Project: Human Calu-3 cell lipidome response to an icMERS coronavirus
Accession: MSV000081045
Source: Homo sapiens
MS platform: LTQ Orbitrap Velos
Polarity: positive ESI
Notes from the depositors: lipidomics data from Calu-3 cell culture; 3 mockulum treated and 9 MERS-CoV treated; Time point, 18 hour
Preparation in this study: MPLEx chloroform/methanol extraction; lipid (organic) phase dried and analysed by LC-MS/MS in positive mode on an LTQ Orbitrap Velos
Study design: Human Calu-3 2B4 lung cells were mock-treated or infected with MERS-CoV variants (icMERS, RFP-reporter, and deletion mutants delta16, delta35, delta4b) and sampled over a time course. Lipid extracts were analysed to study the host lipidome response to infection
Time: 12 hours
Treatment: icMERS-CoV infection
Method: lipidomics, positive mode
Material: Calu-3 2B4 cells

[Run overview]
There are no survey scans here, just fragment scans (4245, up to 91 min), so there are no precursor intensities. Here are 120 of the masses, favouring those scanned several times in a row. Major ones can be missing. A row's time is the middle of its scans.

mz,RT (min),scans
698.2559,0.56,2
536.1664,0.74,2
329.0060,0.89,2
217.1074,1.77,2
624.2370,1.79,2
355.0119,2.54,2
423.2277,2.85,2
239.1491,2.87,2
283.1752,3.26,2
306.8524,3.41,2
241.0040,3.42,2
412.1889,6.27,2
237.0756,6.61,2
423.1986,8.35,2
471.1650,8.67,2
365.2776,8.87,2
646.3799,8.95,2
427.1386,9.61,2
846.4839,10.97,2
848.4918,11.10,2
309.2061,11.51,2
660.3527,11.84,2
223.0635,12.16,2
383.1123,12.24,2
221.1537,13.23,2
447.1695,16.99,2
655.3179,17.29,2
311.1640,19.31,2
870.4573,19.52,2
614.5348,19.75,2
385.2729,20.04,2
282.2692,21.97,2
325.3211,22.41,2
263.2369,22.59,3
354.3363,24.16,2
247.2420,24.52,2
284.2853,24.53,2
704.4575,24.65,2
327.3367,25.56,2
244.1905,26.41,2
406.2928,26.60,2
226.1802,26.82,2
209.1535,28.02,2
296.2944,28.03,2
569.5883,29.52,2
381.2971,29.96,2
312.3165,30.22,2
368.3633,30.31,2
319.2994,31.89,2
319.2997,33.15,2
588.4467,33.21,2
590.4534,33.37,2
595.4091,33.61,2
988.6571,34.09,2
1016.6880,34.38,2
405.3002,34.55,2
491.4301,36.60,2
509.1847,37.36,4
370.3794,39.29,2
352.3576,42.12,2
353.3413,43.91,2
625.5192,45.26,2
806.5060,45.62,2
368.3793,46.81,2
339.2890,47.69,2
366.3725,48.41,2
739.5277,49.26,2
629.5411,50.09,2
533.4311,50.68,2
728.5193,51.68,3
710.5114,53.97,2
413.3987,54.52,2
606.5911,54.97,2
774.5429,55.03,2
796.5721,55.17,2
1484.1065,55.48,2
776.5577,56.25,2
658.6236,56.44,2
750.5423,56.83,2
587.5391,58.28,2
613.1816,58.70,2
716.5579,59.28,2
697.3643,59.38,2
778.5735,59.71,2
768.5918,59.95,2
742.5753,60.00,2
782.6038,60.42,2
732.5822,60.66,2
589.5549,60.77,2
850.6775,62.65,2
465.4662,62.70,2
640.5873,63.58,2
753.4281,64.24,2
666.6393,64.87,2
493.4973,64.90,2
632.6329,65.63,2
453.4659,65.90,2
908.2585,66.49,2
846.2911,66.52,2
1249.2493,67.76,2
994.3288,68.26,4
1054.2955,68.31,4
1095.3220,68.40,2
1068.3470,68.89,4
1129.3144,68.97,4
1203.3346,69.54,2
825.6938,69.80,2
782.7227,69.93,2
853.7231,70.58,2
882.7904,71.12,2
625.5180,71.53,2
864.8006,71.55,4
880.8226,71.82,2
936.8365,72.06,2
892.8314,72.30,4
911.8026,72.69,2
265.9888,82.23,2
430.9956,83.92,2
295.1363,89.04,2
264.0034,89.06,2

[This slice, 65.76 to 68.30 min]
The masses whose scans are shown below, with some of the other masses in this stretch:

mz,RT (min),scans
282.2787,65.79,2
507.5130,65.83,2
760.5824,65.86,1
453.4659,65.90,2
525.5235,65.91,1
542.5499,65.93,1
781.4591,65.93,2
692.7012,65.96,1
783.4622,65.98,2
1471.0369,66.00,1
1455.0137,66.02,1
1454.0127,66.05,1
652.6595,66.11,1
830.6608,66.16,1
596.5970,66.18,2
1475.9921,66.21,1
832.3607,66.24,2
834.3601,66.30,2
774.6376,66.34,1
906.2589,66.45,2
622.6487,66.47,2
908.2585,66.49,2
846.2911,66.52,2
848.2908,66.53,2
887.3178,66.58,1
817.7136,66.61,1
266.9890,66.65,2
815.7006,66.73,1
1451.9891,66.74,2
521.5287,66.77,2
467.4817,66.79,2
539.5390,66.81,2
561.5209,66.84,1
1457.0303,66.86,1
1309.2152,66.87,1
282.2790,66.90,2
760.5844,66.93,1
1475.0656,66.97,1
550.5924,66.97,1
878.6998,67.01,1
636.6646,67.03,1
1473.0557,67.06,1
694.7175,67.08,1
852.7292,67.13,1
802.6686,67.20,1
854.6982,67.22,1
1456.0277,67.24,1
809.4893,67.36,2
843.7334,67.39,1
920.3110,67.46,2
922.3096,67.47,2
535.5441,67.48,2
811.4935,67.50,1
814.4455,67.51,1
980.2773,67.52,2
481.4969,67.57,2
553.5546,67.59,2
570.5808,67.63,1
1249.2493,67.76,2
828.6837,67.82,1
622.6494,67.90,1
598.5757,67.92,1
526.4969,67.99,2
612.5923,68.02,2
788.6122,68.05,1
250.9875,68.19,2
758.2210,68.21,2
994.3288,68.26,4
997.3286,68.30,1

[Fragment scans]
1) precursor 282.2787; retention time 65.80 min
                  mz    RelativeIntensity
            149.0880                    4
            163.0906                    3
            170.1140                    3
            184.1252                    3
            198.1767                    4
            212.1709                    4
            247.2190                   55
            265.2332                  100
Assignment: Tentative composition C18H36NO+. This scan alone may not settle the call. Some main peaks are unassigned, so the spectrum may be mixed.

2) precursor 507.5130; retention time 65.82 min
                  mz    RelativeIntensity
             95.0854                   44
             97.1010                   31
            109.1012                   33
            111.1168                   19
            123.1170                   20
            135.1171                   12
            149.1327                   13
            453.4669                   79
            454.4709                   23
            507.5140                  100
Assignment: Tentative composition C34H67O2+. (p = 0.52).
Assigned peaks:
507.5140 C34H67O2+ (precursor)
453.4669 C30H61O2+ (loss of C4H6)
149.1327 C11H17+
135.1171 C10H15+
123.1170 C9H15+
111.1168 C8H15+
109.1012 C8H13+
97.1010 C7H13+
95.0854 C7H11+

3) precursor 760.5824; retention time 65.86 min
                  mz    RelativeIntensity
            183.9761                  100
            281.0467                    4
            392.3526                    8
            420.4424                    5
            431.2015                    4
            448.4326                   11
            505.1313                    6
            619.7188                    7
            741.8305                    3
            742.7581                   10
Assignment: A weak lead: PC 34:1, C42H83NO8P, [M]+. This scan alone may not settle the call. (p = 0.55).
Assigned peaks:
392.3526 C25H46NO2+

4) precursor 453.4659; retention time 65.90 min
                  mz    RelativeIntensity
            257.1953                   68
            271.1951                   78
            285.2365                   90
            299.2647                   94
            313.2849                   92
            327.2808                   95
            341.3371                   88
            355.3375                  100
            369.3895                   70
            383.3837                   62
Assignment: Tentative composition C30H61O2+. Some main peaks are unassigned, so the spectrum may be mixed.

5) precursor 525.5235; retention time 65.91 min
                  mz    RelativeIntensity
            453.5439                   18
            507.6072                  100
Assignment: Tentative composition C34H69O3+. This ion alone may not settle the call. Some main peaks are unassigned, so the spectrum may be mixed.

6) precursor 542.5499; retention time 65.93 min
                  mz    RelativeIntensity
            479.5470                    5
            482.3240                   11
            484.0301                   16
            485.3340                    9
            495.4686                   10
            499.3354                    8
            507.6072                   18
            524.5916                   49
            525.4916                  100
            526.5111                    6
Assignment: Tentative composition C34H72NO3+. This scan alone may not settle the call. Some main peaks are unassigned, so the spectrum may be mixed.

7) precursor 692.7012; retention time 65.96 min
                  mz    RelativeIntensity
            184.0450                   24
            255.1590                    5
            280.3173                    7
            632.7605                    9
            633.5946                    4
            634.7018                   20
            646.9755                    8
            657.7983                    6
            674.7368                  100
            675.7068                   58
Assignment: Likely inorganic or metal-containing ion. (p = 0.65)

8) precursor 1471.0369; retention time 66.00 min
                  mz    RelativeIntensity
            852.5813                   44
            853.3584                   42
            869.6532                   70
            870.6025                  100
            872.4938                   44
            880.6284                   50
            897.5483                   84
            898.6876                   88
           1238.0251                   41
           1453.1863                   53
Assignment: Tentative composition C81H150NO17P2+. Some main peaks are unassigned, so the spectrum may be mixed.

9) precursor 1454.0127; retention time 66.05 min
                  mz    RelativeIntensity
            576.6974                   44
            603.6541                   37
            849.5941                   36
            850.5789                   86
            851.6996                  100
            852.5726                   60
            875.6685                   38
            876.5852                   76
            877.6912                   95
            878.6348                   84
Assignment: Tentative composition C81H147O17P2+. This ion alone may not settle the call. Some main peaks are unassigned, so the spectrum may be mixed.

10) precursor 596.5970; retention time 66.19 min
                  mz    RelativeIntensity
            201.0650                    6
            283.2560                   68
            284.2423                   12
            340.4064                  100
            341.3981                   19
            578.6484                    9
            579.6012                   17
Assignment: Tentative composition C38H78NO3+.

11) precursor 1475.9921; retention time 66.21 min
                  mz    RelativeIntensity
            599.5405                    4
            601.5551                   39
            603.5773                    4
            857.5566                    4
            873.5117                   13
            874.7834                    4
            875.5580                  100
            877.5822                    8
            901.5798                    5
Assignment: Tentative composition C81H146NaO17P2+. This scan alone may not settle the call. Some main peaks are unassigned, so the spectrum may be mixed.

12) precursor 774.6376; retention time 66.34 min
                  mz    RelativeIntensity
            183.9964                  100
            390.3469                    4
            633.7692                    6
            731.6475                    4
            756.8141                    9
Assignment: Tentative composition C44H89NO7P+. This scan alone may not settle the call.

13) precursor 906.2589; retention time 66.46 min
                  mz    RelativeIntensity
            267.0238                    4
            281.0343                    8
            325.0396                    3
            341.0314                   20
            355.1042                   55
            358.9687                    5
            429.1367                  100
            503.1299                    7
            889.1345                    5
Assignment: Likely siloxane background ion. This scan alone may not settle the call. (p = 0.93)

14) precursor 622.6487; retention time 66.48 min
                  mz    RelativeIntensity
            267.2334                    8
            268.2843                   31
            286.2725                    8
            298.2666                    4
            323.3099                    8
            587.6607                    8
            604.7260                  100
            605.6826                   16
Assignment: Composition C41H84NO2+; not identified further. This scan alone may not settle the call. Some main peaks are unassigned, so the spectrum may be mixed.

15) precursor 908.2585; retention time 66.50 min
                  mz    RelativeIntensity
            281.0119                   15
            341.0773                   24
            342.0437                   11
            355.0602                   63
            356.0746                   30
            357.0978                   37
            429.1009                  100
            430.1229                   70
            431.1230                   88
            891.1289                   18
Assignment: Likely siloxane background ion. This scan alone may not settle the call. (p = 0.93)

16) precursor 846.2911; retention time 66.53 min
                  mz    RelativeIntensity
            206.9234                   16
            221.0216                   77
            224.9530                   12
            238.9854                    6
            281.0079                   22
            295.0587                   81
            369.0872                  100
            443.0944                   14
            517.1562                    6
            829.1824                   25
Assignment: Likely siloxane background ion. This scan alone may not settle the call. (p = 0.93)

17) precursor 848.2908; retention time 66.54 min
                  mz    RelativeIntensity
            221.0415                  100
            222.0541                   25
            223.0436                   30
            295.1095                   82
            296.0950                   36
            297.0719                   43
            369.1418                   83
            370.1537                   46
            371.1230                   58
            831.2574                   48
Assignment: Likely siloxane background ion. This scan alone may not settle the call. (p = 0.93)

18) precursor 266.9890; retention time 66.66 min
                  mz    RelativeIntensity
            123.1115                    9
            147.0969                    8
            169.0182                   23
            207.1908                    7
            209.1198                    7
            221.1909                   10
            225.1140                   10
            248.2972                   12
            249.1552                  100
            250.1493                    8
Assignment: Likely inorganic or metal-containing ion. This scan alone may not settle the call. (p = 0.78)

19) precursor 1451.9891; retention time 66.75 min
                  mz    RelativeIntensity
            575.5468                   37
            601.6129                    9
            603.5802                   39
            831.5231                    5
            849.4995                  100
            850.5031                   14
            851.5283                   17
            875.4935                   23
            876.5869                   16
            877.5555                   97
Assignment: Tentative composition C79H146NaO17P2+. This scan alone may not settle the call. Some main peaks are unassigned, so the spectrum may be mixed.

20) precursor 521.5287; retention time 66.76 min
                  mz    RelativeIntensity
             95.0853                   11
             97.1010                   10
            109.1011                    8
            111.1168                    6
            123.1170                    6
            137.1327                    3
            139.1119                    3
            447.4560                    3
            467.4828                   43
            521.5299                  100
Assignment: Likely inorganic or metal-containing ion. This scan alone may not settle the call. (p = 0.78)

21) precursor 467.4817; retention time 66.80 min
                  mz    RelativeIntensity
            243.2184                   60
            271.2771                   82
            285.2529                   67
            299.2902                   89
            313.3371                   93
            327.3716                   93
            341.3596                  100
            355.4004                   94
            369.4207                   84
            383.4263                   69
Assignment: Tentative composition C31H63O2+. This scan alone may not settle the call. Some main peaks are unassigned, so the spectrum may be mixed.

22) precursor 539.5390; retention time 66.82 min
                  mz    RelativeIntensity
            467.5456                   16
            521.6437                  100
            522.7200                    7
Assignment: Likely inorganic or metal-containing ion. (p = 0.65)

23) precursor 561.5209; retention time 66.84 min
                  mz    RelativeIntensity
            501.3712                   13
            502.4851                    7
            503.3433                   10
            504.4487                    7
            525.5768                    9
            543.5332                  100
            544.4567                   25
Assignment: Tentative composition C35H70NaO3+. This ion alone may not settle the call.

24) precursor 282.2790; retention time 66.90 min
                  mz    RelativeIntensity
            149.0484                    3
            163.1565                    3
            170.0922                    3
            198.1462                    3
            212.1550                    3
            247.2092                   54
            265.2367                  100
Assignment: Tentative composition C18H36NO+. Some main peaks are unassigned, so the spectrum may be mixed.

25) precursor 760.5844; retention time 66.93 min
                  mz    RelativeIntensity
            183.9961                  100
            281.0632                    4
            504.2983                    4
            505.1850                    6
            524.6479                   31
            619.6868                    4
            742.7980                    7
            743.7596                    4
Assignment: Tentative composition C42H83NO8P+. This scan alone may not settle the call.

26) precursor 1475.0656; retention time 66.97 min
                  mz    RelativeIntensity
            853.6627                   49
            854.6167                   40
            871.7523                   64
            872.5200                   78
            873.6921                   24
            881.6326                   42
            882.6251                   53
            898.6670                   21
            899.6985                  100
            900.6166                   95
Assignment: Tentative composition C81H152NO17P2+. The selected precursor is its M+2 isotope peak.

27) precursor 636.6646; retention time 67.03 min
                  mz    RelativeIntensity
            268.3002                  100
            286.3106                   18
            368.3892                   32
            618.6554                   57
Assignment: Tentatively N-[(2S,3R)-3-hydroxyoctadecan-2-yl]tetracosanamide, CCCCCCCCCCCCCCCCCCCCCCCC(=O)NC(C)C(O)CCCCCCCCCCCCCCC or a related isomer (C42H85NO2, [M+H]+). (p = 0.53).
Assigned peaks:
618.6554 C42H84NO+ (loss of H2O)
368.3892 C24H50NO+
286.3106 C18H40NO+
268.3002 C18H38N+

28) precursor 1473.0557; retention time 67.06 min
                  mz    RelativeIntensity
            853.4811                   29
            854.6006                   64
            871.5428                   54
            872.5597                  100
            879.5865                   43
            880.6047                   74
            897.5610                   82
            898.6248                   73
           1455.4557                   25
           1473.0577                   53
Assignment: Tentative composition C81H152NO17P2+. This scan alone may not settle the call. Some main peaks are unassigned, so the spectrum may be mixed.

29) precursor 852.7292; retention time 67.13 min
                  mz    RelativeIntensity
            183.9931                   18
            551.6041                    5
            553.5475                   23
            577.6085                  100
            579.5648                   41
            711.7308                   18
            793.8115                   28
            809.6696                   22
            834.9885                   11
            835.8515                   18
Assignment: Tentative composition C51H98NO8+. This scan alone may not settle the call.

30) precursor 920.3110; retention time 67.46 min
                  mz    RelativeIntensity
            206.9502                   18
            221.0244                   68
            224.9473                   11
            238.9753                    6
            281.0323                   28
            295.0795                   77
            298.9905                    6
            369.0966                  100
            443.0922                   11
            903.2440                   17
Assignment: Likely siloxane background ion. This scan alone may not settle the call. (p = 0.93)

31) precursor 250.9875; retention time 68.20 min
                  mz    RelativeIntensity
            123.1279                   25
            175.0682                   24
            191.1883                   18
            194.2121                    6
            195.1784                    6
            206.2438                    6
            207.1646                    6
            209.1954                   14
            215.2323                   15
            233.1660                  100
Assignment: Likely inorganic or metal-containing ion. This scan alone may not settle the call. (p = 0.78)

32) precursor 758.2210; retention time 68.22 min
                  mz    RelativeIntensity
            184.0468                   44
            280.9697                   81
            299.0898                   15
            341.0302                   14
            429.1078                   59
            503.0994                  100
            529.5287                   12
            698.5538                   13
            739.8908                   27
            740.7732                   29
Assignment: Likely siloxane background ion. This scan alone may not settle the call. (p = 0.93)

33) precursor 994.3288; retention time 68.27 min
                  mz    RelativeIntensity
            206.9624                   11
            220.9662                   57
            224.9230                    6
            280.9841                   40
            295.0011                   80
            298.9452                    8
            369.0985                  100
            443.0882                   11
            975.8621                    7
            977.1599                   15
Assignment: Likely siloxane background ion. This scan alone may not settle the call. (p = 0.93)

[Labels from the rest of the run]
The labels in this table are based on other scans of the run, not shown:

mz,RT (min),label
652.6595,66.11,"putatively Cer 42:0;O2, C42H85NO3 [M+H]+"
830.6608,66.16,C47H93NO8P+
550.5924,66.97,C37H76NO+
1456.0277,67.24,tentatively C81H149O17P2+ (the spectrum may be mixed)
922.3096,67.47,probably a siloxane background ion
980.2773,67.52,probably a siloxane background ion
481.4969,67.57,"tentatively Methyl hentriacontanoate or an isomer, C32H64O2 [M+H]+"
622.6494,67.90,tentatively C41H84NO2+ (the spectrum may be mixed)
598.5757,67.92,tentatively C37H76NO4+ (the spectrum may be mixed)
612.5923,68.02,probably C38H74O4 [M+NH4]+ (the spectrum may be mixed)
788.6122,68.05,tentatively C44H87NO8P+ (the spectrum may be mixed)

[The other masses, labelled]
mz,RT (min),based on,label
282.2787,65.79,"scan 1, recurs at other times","tentatively C18H36NO+ (the spectrum may be mixed) (perhaps background, or a peak's tail)"
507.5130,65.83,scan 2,tentatively C34H67O2+
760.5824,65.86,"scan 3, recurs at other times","tentatively PC 34:1, C42H83NO8P [M]+ (perhaps background, or a peak's tail)"
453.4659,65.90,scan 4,tentatively C30H61O2+ (the spectrum may be mixed)
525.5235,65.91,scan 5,tentatively C34H69O3+ (the spectrum may be mixed)
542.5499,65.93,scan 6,tentatively C34H72NO3+ (the spectrum may be mixed)
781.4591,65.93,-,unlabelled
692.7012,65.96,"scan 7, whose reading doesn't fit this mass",unlabelled
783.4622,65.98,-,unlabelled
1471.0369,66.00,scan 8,tentatively C81H150NO17P2+ (the spectrum may be mixed)
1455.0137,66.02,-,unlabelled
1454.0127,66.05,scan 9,tentatively C81H147O17P2+ (the spectrum may be mixed)
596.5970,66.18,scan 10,tentatively C38H78NO3+
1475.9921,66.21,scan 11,tentatively C81H146NaO17P2+ (the spectrum may be mixed)
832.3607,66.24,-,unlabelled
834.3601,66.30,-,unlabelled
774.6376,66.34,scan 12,tentatively C44H89NO7P+
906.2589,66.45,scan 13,probably a siloxane background ion
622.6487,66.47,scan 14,probably C41H84NO2+ (the spectrum may be mixed)
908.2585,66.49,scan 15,probably a siloxane background ion
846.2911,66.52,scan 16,probably a siloxane background ion
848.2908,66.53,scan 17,probably a siloxane background ion
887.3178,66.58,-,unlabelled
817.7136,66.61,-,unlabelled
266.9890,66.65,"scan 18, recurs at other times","probably an inorganic or metal-containing ion (perhaps background, or a peak's tail)"
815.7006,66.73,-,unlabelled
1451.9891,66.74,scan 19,tentatively C79H146NaO17P2+ (the spectrum may be mixed)
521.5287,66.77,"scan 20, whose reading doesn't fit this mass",unlabelled
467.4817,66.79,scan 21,tentatively C31H63O2+ (the spectrum may be mixed)
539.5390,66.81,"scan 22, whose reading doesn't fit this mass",unlabelled
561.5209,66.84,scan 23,tentatively C35H70NaO3+
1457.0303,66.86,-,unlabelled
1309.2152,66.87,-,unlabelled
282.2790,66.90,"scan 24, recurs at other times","tentatively C18H36NO+ (the spectrum may be mixed) (perhaps background, or a peak's tail)"
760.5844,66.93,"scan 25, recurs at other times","tentatively C42H83NO8P+ (perhaps background, or a peak's tail)"
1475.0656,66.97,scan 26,perhaps an isotope peak of C81H152NO17P2+
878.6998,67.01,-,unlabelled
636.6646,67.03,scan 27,"tentatively N-[(2S,3R)-3-hydroxyoctadecan-2-yl]tetracosanamide or an isomer, C42H85NO2 [M+H]+"
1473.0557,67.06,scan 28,tentatively C81H152NO17P2+ (the spectrum may be mixed)
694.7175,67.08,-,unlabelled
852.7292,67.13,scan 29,tentatively C51H98NO8+
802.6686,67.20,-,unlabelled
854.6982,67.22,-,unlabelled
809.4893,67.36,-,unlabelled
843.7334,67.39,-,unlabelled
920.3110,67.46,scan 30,probably a siloxane background ion
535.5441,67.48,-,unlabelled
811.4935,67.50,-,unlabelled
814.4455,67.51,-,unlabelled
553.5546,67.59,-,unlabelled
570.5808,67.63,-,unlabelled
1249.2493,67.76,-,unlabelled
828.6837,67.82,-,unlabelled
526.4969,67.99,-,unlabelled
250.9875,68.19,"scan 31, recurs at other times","probably an inorganic or metal-containing ion (perhaps background, or a peak's tail)"
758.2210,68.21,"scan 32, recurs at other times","probably a siloxane background ion (perhaps background, or a peak's tail)"
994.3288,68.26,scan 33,probably a siloxane background ion
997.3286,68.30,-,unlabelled